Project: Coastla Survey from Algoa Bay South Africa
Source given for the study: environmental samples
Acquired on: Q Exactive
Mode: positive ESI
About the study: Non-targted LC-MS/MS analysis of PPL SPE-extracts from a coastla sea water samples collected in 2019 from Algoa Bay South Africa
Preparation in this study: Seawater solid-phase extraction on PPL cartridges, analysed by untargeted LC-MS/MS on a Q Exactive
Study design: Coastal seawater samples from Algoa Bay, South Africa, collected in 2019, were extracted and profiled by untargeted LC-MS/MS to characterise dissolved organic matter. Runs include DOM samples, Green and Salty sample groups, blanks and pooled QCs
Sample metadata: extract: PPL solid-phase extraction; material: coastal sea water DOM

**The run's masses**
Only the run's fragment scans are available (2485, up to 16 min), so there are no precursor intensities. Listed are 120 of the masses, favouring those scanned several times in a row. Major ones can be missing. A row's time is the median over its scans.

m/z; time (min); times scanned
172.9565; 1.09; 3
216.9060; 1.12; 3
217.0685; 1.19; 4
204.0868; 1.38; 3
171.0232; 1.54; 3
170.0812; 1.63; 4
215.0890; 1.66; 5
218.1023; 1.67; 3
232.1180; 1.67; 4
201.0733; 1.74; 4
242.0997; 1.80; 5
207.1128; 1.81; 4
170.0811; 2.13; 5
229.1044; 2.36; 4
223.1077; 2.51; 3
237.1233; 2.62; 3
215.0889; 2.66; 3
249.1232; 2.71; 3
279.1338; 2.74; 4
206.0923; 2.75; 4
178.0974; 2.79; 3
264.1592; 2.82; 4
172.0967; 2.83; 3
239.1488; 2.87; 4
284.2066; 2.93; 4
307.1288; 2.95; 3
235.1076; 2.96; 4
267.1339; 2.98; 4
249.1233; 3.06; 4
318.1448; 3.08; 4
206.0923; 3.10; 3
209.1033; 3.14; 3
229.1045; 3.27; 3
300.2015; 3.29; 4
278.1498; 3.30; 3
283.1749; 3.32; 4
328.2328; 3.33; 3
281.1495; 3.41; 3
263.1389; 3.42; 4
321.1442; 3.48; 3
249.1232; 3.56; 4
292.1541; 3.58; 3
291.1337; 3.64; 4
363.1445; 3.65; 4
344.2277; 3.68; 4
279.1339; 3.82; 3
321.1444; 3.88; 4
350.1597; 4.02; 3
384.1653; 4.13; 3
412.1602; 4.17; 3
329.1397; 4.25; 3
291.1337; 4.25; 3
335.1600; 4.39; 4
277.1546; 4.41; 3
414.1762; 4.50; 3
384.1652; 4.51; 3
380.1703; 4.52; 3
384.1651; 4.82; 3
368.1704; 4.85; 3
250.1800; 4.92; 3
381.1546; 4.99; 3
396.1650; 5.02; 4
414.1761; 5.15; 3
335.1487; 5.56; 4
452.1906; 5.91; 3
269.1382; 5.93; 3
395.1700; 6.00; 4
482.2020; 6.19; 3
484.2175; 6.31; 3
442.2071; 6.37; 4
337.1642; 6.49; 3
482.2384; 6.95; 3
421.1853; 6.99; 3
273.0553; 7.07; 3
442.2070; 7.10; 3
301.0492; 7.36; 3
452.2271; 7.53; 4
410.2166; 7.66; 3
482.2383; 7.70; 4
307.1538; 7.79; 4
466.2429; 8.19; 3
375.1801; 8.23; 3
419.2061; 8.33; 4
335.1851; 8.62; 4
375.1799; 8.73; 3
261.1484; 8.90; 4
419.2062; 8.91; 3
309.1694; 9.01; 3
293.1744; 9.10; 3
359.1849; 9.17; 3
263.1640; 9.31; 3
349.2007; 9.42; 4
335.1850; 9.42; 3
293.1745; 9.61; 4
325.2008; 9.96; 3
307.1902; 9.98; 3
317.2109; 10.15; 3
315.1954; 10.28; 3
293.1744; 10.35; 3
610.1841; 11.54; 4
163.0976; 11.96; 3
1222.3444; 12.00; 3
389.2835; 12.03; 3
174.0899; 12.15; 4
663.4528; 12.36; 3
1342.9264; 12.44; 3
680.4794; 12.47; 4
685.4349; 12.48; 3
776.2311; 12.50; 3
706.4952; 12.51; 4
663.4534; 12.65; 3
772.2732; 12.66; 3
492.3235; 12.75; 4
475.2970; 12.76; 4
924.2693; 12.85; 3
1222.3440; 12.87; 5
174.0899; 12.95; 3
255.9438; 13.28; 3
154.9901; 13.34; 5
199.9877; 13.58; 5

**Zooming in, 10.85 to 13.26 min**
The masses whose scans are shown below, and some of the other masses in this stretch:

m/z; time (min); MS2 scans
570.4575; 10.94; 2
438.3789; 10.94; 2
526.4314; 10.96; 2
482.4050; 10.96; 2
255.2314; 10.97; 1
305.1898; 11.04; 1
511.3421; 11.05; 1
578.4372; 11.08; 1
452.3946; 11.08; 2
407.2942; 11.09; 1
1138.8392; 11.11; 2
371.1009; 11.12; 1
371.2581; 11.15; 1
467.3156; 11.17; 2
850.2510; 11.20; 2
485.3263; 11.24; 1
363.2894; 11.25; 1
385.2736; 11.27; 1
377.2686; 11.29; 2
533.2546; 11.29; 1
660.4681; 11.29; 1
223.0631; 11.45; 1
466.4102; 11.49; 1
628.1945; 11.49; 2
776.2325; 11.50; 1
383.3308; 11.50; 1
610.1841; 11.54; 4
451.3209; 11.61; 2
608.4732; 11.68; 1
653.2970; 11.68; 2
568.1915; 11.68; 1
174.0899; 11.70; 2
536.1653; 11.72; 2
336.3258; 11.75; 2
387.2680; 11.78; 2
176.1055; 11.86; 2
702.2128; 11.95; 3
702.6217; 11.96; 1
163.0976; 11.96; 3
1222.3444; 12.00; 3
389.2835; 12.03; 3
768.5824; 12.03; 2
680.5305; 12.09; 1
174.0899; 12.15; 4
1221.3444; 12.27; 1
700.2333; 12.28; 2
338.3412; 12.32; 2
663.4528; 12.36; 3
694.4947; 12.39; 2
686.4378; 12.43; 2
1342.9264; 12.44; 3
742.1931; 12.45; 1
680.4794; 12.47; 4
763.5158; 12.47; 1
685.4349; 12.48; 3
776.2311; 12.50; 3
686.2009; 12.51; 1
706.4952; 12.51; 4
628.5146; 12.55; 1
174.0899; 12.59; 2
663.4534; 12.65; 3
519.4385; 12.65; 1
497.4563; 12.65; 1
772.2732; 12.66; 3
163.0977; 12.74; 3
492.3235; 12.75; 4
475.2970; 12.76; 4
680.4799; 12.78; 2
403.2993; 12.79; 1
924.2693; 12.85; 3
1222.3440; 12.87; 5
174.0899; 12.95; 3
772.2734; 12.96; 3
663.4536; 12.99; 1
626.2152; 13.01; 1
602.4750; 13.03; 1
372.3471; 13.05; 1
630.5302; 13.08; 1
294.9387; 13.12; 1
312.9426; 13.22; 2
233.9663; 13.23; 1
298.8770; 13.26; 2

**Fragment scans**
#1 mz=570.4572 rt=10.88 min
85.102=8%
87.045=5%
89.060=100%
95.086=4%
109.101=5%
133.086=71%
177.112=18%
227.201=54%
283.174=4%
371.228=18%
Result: Likely formula C29H60O9 ([M+NH4]+, ion C29H64NO9+). Estimated probability 0.93.
Assigned peaks:
  85.102 C6H13+
  87.045 C4H7O2+
  89.060 C4H9O2+
  95.086 C7H11+
  109.101 C8H13+
  177.112 C8H17O4+
  227.201 C14H27O2+
  371.228 C16H35O9+

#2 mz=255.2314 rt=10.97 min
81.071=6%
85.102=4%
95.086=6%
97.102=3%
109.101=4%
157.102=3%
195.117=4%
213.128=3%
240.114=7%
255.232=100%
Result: Best ion formula, uncertain: C16H31O2+.

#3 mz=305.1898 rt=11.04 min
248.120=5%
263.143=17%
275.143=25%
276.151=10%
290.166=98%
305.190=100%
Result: Ion formula C22H25O+; adduct and structure open. Estimated probability 0.98.
Assigned peaks:
  263.143 C19H19O+ (loss of C3H6)
  275.143 C20H19O+ (loss of C2H6)
  276.151 C20H20O+•
  290.166 C21H22O+•
  305.190 C22H25O+ precursor

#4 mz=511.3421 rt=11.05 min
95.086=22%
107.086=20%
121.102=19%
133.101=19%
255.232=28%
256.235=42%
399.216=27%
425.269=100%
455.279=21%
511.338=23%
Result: Best ion formula, uncertain: C32H47O5+. Estimated probability 0.57.
Assigned peaks:
  95.086 C7H11+
  107.086 C8H11+
  255.232 C16H31O2+
  399.216 C24H31O5+
  425.269 C27H37O4+ (loss of C5H10O)
  455.279 C28H39O5+ (loss of C4H8)
  511.338 C32H47O5+ precursor

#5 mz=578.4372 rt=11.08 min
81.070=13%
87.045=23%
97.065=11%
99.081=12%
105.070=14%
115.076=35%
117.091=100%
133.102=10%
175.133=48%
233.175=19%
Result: Low-mass fragments fit 117.091 C6H13O2+, 115.076 C6H11O2+, 105.070 C8H9+, 99.081 C6H11O+, 97.065 C6H9O+, 87.045 C4H7O2+, 81.070 C6H9+. No formula scored well. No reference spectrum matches.

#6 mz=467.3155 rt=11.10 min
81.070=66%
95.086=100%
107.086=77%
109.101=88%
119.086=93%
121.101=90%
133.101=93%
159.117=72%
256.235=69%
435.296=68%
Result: Level 3: related to the [M+H-H2O]+ ion of enoxolone, CC1(C(=O)O)CCC2(C)CCC3(C)C(=CC(=O)C4C5(C)CCC(O)C(C)(C)C5CCC43C)C2C1, with +O -H2 (+13.9793 Da). Ion formula C30H43O4+. The scaffold is a hypothesis.
Assigned peaks:
  81.070 C6H9+
  95.086 C7H11+
  107.086 C8H11+
  109.101 C8H13+
  119.086 C9H11+

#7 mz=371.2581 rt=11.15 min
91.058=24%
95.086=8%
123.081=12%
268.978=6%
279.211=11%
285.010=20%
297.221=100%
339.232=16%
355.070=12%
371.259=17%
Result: Ion formula C24H35O3+; adduct and structure open. Estimated probability 0.95.
Assigned peaks:
  95.086 C7H11+
  279.211 C21H27+ (loss of C3H8O3)
  297.221 C21H29O+ (loss of C3H6O2)
  339.232 C23H31O2+ (loss of CH4O)
  371.259 C24H35O3+ precursor

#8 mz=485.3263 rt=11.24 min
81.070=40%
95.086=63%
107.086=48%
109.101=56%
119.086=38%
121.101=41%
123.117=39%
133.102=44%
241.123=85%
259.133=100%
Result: Ion formula C30H45O5+; adduct and structure open. Estimated probability 1.00.
Assigned peaks:
  81.070 C6H9+
  95.086 C7H11+
  107.086 C8H11+
  109.101 C8H13+
  119.086 C9H11+
  123.117 C9H15+
  241.123 C16H17O2+
  259.133 C16H19O3+

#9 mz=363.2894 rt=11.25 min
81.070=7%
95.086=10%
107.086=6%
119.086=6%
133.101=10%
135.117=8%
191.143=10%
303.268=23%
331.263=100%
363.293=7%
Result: Ion formula C23H39O3+; adduct and structure open. Estimated probability 1.00.
Assigned peaks:
  81.070 C6H9+
  95.086 C7H11+
  107.086 C8H11+
  119.086 C9H11+
  135.117 C10H15+
  191.143 C13H19O+
  303.268 C21H35O+ (loss of C2H4O2)
  331.263 C22H35O2+ (loss of CH4O)
  363.293 C23H39O3+ precursor

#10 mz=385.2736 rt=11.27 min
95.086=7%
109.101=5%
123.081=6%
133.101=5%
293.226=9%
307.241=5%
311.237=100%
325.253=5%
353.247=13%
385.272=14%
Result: Ion formula C25H37O3+; adduct and structure open. Estimated probability 1.00.
Assigned peaks:
  95.086 C7H11+
  109.101 C8H13+
  293.226 C22H29+ (loss of C3H8O3)
  311.237 C22H31O+ (loss of C3H6O2)
  325.253 C23H33O+ (loss of C2H4O2)
  353.247 C24H33O2+ (loss of CH4O)
  385.272 C25H37O3+ precursor

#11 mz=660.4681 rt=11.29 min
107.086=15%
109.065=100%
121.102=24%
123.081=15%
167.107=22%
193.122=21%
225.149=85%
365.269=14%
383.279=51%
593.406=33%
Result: Likely formula C35H62O10 ([M+NH4]+, ion C35H66NO10+). Estimated probability 0.99.
Assigned peaks:
  107.086 C8H11+
  109.065 C7H9O+
  167.107 C10H15O2+
  193.122 C12H17O2+
  225.149 C13H21O3+
  365.269 C22H37O4+
  383.279 C22H39O5+
  593.406 C34H57O8+

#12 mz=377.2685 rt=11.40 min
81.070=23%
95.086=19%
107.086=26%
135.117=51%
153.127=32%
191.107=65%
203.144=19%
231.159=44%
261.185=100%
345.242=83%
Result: Ion formula C23H37O4+; adduct and structure open. Estimated probability 0.99.
Assigned peaks:
  81.070 C6H9+
  95.086 C7H11+
  107.086 C8H11+
  135.117 C10H15+
  153.127 C10H17O+
  191.107 C12H15O2+
  203.144 C14H19O+
  231.159 C12H23O4+
  261.185 C17H25O2+
  345.242 C22H33O3+ (loss of CH4O)

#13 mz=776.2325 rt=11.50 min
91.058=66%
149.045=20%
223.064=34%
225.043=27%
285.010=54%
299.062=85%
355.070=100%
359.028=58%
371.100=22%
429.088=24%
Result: Low-mass fragments fit 149.045 C5H9O5+. No formula scored well. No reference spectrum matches.

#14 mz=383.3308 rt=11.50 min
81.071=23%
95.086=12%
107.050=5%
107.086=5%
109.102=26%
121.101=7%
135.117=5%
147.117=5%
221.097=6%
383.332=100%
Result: Ion formula C27H43O+; adduct and structure open. Estimated probability 1.00.
Assigned peaks:
  81.071 C6H9+
  95.086 C7H11+
  107.050 C7H7O+
  107.086 C8H11+
  109.102 C8H13+
  135.117 C10H15+
  147.117 C11H15+
  383.332 C27H43O+ precursor
Chance of each structure:
  37% alfacalcidol, C=C1C(=CC=C2CCCC3(C)C2CCC3C(C)CCCC(C)C)CC(O)CC1O as [M+H-H2O]+
  7% CC(C)CCCC(C)C1CCC2C3=CC=C4CC(=O)CCC4(C)C3CCC21C as [M+H]+
  5% 25-Dehydrovitamin D3, C=C(C)CCCC(C)C1CCC2C(=CC=C3CC(O)CCC3=C)CCCC21C as [M+H]+
  4% Calcidiol, C=C1CCC(O)CC1=CC=C1CCCC2(C)C1CCC2C(C)CCCC(C)(C)O as [M+H-H2O]+
  3% CC(C=CC1CC1C)C1CCC2C3CCC4=CC(O)CCC4(C)C3CCC12C as [M+H]+
  44% none of these

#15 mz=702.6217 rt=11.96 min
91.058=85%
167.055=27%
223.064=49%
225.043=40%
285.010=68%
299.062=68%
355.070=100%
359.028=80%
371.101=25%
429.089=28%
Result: No formula scored well. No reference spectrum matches.

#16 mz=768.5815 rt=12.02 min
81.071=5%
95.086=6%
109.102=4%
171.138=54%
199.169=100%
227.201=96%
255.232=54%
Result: Likely formula C40H78O12 ([M+NH4]+, ion C40H82NO12+). Estimated probability 0.98.
Assigned peaks:
  81.071 C6H9+
  95.086 C7H11+
  109.102 C8H13+
  171.138 C10H19O2+
  199.169 C12H23O2+
  227.201 C14H27O2+
  255.232 C16H31O2+
Chance of each structure for C40H78O12 [M+NH4]+:
  44% CCCCCCCCCCCC(=O)OCCOCCOCCOCCOCCOCCOCCOCCOCCOC(=O)CCCCCCCCC
  8% CCCCCCCCCCCCCC(=O)OCCOCCOCCOCCOCCOCCOCCOCCOCCOC(=O)CCCCCCC (in silico)
  48% none of these

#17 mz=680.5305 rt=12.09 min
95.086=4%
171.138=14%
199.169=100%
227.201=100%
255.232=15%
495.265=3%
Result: Likely formula C36H70O10 ([M+NH4]+, ion C36H74NO10+). Estimated probability 0.97.
Assigned peaks:
  95.086 C7H11+
  171.138 C10H19O2+
  199.169 C12H23O2+
  227.201 C14H27O2+
  255.232 C16H31O2+
Chance of each structure for C36H70O10 [M+NH4]+:
  50% CCCCCCCCCCCC(=O)OCCOCCOCCOCCOCCOCCOCCOC(=O)CCCCCCCCC
  6% CCCCCCCCCCCCCC(=O)OCCOCCOCCOCCOCCOCCOCCOC(=O)CCCCCCC (in silico)
  44% none of these

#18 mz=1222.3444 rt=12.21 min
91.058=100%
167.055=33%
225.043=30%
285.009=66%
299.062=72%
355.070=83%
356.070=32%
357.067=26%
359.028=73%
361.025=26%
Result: Likely siloxane background ion. Estimated probability 0.95.

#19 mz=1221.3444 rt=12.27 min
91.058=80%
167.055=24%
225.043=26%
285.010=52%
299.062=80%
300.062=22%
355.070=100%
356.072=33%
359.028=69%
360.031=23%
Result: Likely siloxane background ion. Estimated probability 0.95.

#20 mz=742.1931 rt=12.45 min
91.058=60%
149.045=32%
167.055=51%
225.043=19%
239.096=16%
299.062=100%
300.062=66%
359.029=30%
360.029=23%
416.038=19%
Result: Likely siloxane background ion. Estimated probability 0.95.

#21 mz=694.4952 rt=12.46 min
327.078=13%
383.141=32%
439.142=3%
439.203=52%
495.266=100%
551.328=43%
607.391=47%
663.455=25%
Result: Precursor loses CH5N to 663.455. Candidate ion formulas, none certain: C43H69NO4P+, score 0.25. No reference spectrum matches.

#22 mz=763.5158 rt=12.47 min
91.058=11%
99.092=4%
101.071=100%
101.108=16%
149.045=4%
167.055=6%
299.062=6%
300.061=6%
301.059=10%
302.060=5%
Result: Low-mass fragments fit 101.108 C5H13N2+, 101.071 C4H9N2O+. No formula scored well. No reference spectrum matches.

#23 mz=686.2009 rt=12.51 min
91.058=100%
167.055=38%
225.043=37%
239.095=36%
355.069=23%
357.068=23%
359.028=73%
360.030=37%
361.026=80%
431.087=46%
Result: No formula scored well. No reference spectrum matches.

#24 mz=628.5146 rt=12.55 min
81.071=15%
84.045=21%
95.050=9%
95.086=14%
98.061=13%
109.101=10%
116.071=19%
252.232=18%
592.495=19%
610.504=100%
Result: Likely formula C36H69NO7 ([M+H]+, ion C36H70NO7+). Estimated probability 0.86.
Assigned peaks:
  81.071 C6H9+
  84.045 C4H6NO+
  95.050 C6H7O+
  95.086 C7H11+
  98.061 C5H8NO+
  109.101 C8H13+
  116.071 C5H10NO2+
  252.232 C16H30NO+
  592.495 C36H66NO5+ (loss of 2 H2O)
  610.504 C36H68NO6+ (loss of H2O)

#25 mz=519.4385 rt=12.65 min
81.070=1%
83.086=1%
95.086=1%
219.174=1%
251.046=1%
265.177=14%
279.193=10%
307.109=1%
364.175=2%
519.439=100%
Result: Likely formula C31H60O4 ([M+Na]+, ion C31H60NaO4+). This ion alone may not settle the call. Estimated probability 0.72.
Assigned peaks:
  81.070 C6H9+
  83.086 C6H11+
  95.086 C7H11+
  219.174 C15H23O+
  265.177 C14H26NaO3+
  279.193 C15H28NaO3+
  519.439 C31H60NaO4+ precursor

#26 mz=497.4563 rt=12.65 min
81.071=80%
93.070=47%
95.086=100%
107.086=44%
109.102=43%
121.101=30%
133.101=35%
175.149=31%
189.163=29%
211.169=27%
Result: Appears at about the same time as scan 25, and the two masses fit one molecule, C31H60O4, as [M+Na]+ there and [M+H]+ here. That would make the ion C31H61O4+.
Assigned peaks:
  81.071 C6H9+
  93.070 C7H9+
  95.086 C7H11+
  107.086 C8H11+
  109.102 C8H13+
  175.149 C13H19+
  189.163 C14H21+
  211.169 C13H23O2+

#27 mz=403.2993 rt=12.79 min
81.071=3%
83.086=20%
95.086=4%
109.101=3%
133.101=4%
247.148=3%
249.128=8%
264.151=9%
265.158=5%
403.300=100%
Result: Formula only (level 4): ion C29H39O+; adduct uncertain.
Assigned peaks:
  81.071 C6H9+
  83.086 C6H11+
  95.086 C7H11+
  109.101 C8H13+
  247.148 C19H19+
  249.128 C18H17O+
  264.151 C19H20O+•
  265.158 C19H21O+
  403.300 C29H39O+ precursor

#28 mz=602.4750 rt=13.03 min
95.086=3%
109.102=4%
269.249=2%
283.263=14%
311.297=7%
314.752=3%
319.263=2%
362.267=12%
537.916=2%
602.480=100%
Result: Likely formula C35H65NO5 ([M+Na]+, ion C35H65NNaO5+). This ion alone may not settle the call. Estimated probability 0.81.
Assigned peaks:
  95.086 C7H11+
  109.102 C8H13+
  269.249 C17H33O2+
  283.263 C18H35O2+
  319.263 C21H35O2+
  362.267 C20H37NNaO3+
  602.480 C35H65NNaO5+ precursor

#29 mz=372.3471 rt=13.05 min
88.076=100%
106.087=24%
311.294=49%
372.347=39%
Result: Likely formula C22H45NO3 ([M+H]+, ion C22H46NO3+). Estimated probability 0.99.
Assigned peaks:
  88.076 C4H10NO+
  106.087 C4H12NO2+
  311.294 C20H39O2+ (loss of C2H7NO)
  372.347 C22H46NO3+ precursor
Chance of each structure for C22H45NO3 [M+H]+:
  19% N,N-bis(2-hydroxyethyl)octadecanamide, CCCCCCCCCCCCCCCCCC(=O)N(CCO)CCO
  19% 2-(2-hydroxyethylamino)ethyl octadecanoate, CCCCCCCCCCCCCCCCCC(=O)OCCNCCO
  62% none of these

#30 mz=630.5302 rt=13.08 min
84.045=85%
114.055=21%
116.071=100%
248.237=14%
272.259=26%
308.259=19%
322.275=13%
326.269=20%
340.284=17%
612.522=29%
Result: Likely formula C36H71NO7 ([M+H]+, ion C36H72NO7+). Estimated probability 0.81.
Assigned peaks:
  84.045 C4H6NO+
  114.055 C5H8NO2+
  116.071 C5H10NO2+
  248.237 C17H30N+
  272.259 C16H34NO2+
  308.259 C19H34NO2+
  322.275 C20H36NO2+
  326.269 C19H36NO3+
  340.284 C20H38NO3+
  612.522 C36H70NO6+ (loss of H2O)

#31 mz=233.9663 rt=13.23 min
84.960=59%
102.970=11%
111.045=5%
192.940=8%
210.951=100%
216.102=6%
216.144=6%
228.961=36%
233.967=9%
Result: Likely inorganic or metal-containing ion. Estimated probability 0.80.

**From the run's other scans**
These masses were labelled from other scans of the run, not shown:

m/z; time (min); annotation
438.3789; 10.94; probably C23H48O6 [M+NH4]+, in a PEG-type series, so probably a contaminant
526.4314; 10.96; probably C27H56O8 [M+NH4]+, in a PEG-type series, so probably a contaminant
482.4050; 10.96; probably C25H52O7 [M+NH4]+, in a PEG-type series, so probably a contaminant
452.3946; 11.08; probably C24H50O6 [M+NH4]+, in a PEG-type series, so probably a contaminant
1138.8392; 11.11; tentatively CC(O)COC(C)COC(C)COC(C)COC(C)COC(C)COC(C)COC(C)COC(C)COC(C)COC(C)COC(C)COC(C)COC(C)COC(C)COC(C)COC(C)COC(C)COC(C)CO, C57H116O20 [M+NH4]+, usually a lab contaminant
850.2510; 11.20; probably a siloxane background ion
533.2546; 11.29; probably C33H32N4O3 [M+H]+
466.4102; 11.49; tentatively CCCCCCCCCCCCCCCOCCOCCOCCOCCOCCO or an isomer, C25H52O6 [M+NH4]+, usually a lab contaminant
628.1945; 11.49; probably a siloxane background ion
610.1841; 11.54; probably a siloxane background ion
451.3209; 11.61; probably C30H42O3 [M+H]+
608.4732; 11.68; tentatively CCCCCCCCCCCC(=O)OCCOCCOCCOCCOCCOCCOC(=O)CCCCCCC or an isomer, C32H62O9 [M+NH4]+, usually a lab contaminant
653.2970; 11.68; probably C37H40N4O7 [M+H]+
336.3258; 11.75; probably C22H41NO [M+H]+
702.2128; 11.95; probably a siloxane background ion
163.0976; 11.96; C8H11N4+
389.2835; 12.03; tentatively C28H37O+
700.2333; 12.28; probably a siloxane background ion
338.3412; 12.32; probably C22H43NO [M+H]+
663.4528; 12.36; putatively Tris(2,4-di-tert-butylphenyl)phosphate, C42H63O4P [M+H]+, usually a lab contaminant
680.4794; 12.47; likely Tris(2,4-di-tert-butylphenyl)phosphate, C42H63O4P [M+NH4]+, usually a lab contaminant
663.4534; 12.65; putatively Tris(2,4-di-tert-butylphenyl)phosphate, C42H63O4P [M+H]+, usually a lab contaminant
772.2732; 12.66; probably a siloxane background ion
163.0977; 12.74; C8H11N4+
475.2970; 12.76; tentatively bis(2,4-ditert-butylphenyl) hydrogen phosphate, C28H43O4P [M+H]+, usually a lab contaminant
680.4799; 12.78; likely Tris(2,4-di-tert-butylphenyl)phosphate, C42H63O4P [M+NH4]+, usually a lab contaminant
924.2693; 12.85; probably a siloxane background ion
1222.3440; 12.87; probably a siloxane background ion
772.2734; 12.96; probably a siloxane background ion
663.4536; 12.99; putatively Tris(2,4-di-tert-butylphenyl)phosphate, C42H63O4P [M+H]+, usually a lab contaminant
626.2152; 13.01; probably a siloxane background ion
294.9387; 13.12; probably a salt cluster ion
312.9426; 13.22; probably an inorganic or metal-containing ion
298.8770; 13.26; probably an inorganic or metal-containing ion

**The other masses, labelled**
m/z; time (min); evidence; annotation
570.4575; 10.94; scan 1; probably C29H60O9 [M+NH4]+, in a PEG-type series, so probably a contaminant
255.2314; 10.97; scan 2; tentatively C16H31O2+
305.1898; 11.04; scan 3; C22H25O+
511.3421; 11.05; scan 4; tentatively C32H47O5+
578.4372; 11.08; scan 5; unknown
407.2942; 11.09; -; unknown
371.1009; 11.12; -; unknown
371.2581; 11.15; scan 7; C24H35O3+
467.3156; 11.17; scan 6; C30H43O4+
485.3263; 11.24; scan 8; C30H45O5+
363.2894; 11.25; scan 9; C23H39O3+
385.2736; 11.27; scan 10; C25H37O3+
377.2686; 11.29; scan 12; C23H37O4+
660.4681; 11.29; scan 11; probably C35H62O10 [M+NH4]+
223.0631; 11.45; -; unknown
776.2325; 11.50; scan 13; unknown
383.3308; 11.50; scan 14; C27H43O+
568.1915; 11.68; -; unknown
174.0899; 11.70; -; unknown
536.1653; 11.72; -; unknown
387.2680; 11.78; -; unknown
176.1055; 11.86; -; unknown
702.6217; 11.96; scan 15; unknown
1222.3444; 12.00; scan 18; probably a siloxane background ion
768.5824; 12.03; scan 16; probably C40H78O12 [M+NH4]+
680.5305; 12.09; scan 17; probably C36H70O10 [M+NH4]+
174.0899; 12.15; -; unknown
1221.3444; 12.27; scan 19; probably a siloxane background ion
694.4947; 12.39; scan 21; unknown
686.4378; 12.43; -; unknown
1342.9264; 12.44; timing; probably [2M+NH4]+ of the molecule that gives 663.4528 (putatively Tris(2,4-di-tert-butylphenyl)phosphate), usually a lab contaminant
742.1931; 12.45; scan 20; probably a siloxane background ion
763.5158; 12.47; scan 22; unknown
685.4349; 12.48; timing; probably [M+Na]+ of the molecule that gives 680.4794 (likely Tris(2,4-di-tert-butylphenyl)phosphate), usually a lab contaminant
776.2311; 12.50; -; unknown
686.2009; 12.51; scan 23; unknown
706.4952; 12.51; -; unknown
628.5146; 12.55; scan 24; probably C36H69NO7 [M+H]+
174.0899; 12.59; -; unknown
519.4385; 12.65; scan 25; probably C31H60O4 [M+Na]+
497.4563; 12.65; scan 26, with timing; probably [M+H]+ of the molecule that gives 519.4385 (C31H60O4)
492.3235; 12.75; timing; probably [M+NH4]+ of the molecule that gives 475.2970 (C28H43O4P), usually a lab contaminant
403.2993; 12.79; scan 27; C29H39O+
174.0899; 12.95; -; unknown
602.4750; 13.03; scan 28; probably C35H65NO5 [M+Na]+
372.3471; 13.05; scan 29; probably C22H45NO3 [M+H]+
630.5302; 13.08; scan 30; probably C36H71NO7 [M+H]+
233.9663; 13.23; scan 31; probably an inorganic or metal-containing ion

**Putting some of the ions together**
- At 12.36 min, 2 masses probably come from one molecule, putatively Tris(2,4-di-tert-butylphenyl)phosphate (C42H63O4P), usually a lab contaminant: 663.4528 [M+H]+ and 1342.9264 [2M+NH4]+.
- At 12.47 min, 2 masses probably come from one molecule, likely Tris(2,4-di-tert-butylphenyl)phosphate (C42H63O4P), usually a lab contaminant: 680.4794 [M+NH4]+ and 685.4349 [M+Na]+.
- At 12.65 min, 2 masses probably come from one molecule, C31H60O4: 519.4385 [M+Na]+ and 497.4563 [M+H]+.
- At 12.76 min, 2 masses probably come from one molecule, tentatively bis(2,4-ditert-butylphenyl) hydrogen phosphate (C28H43O4P), usually a lab contaminant: 475.2970 [M+H]+ and 492.3235 [M+NH4]+.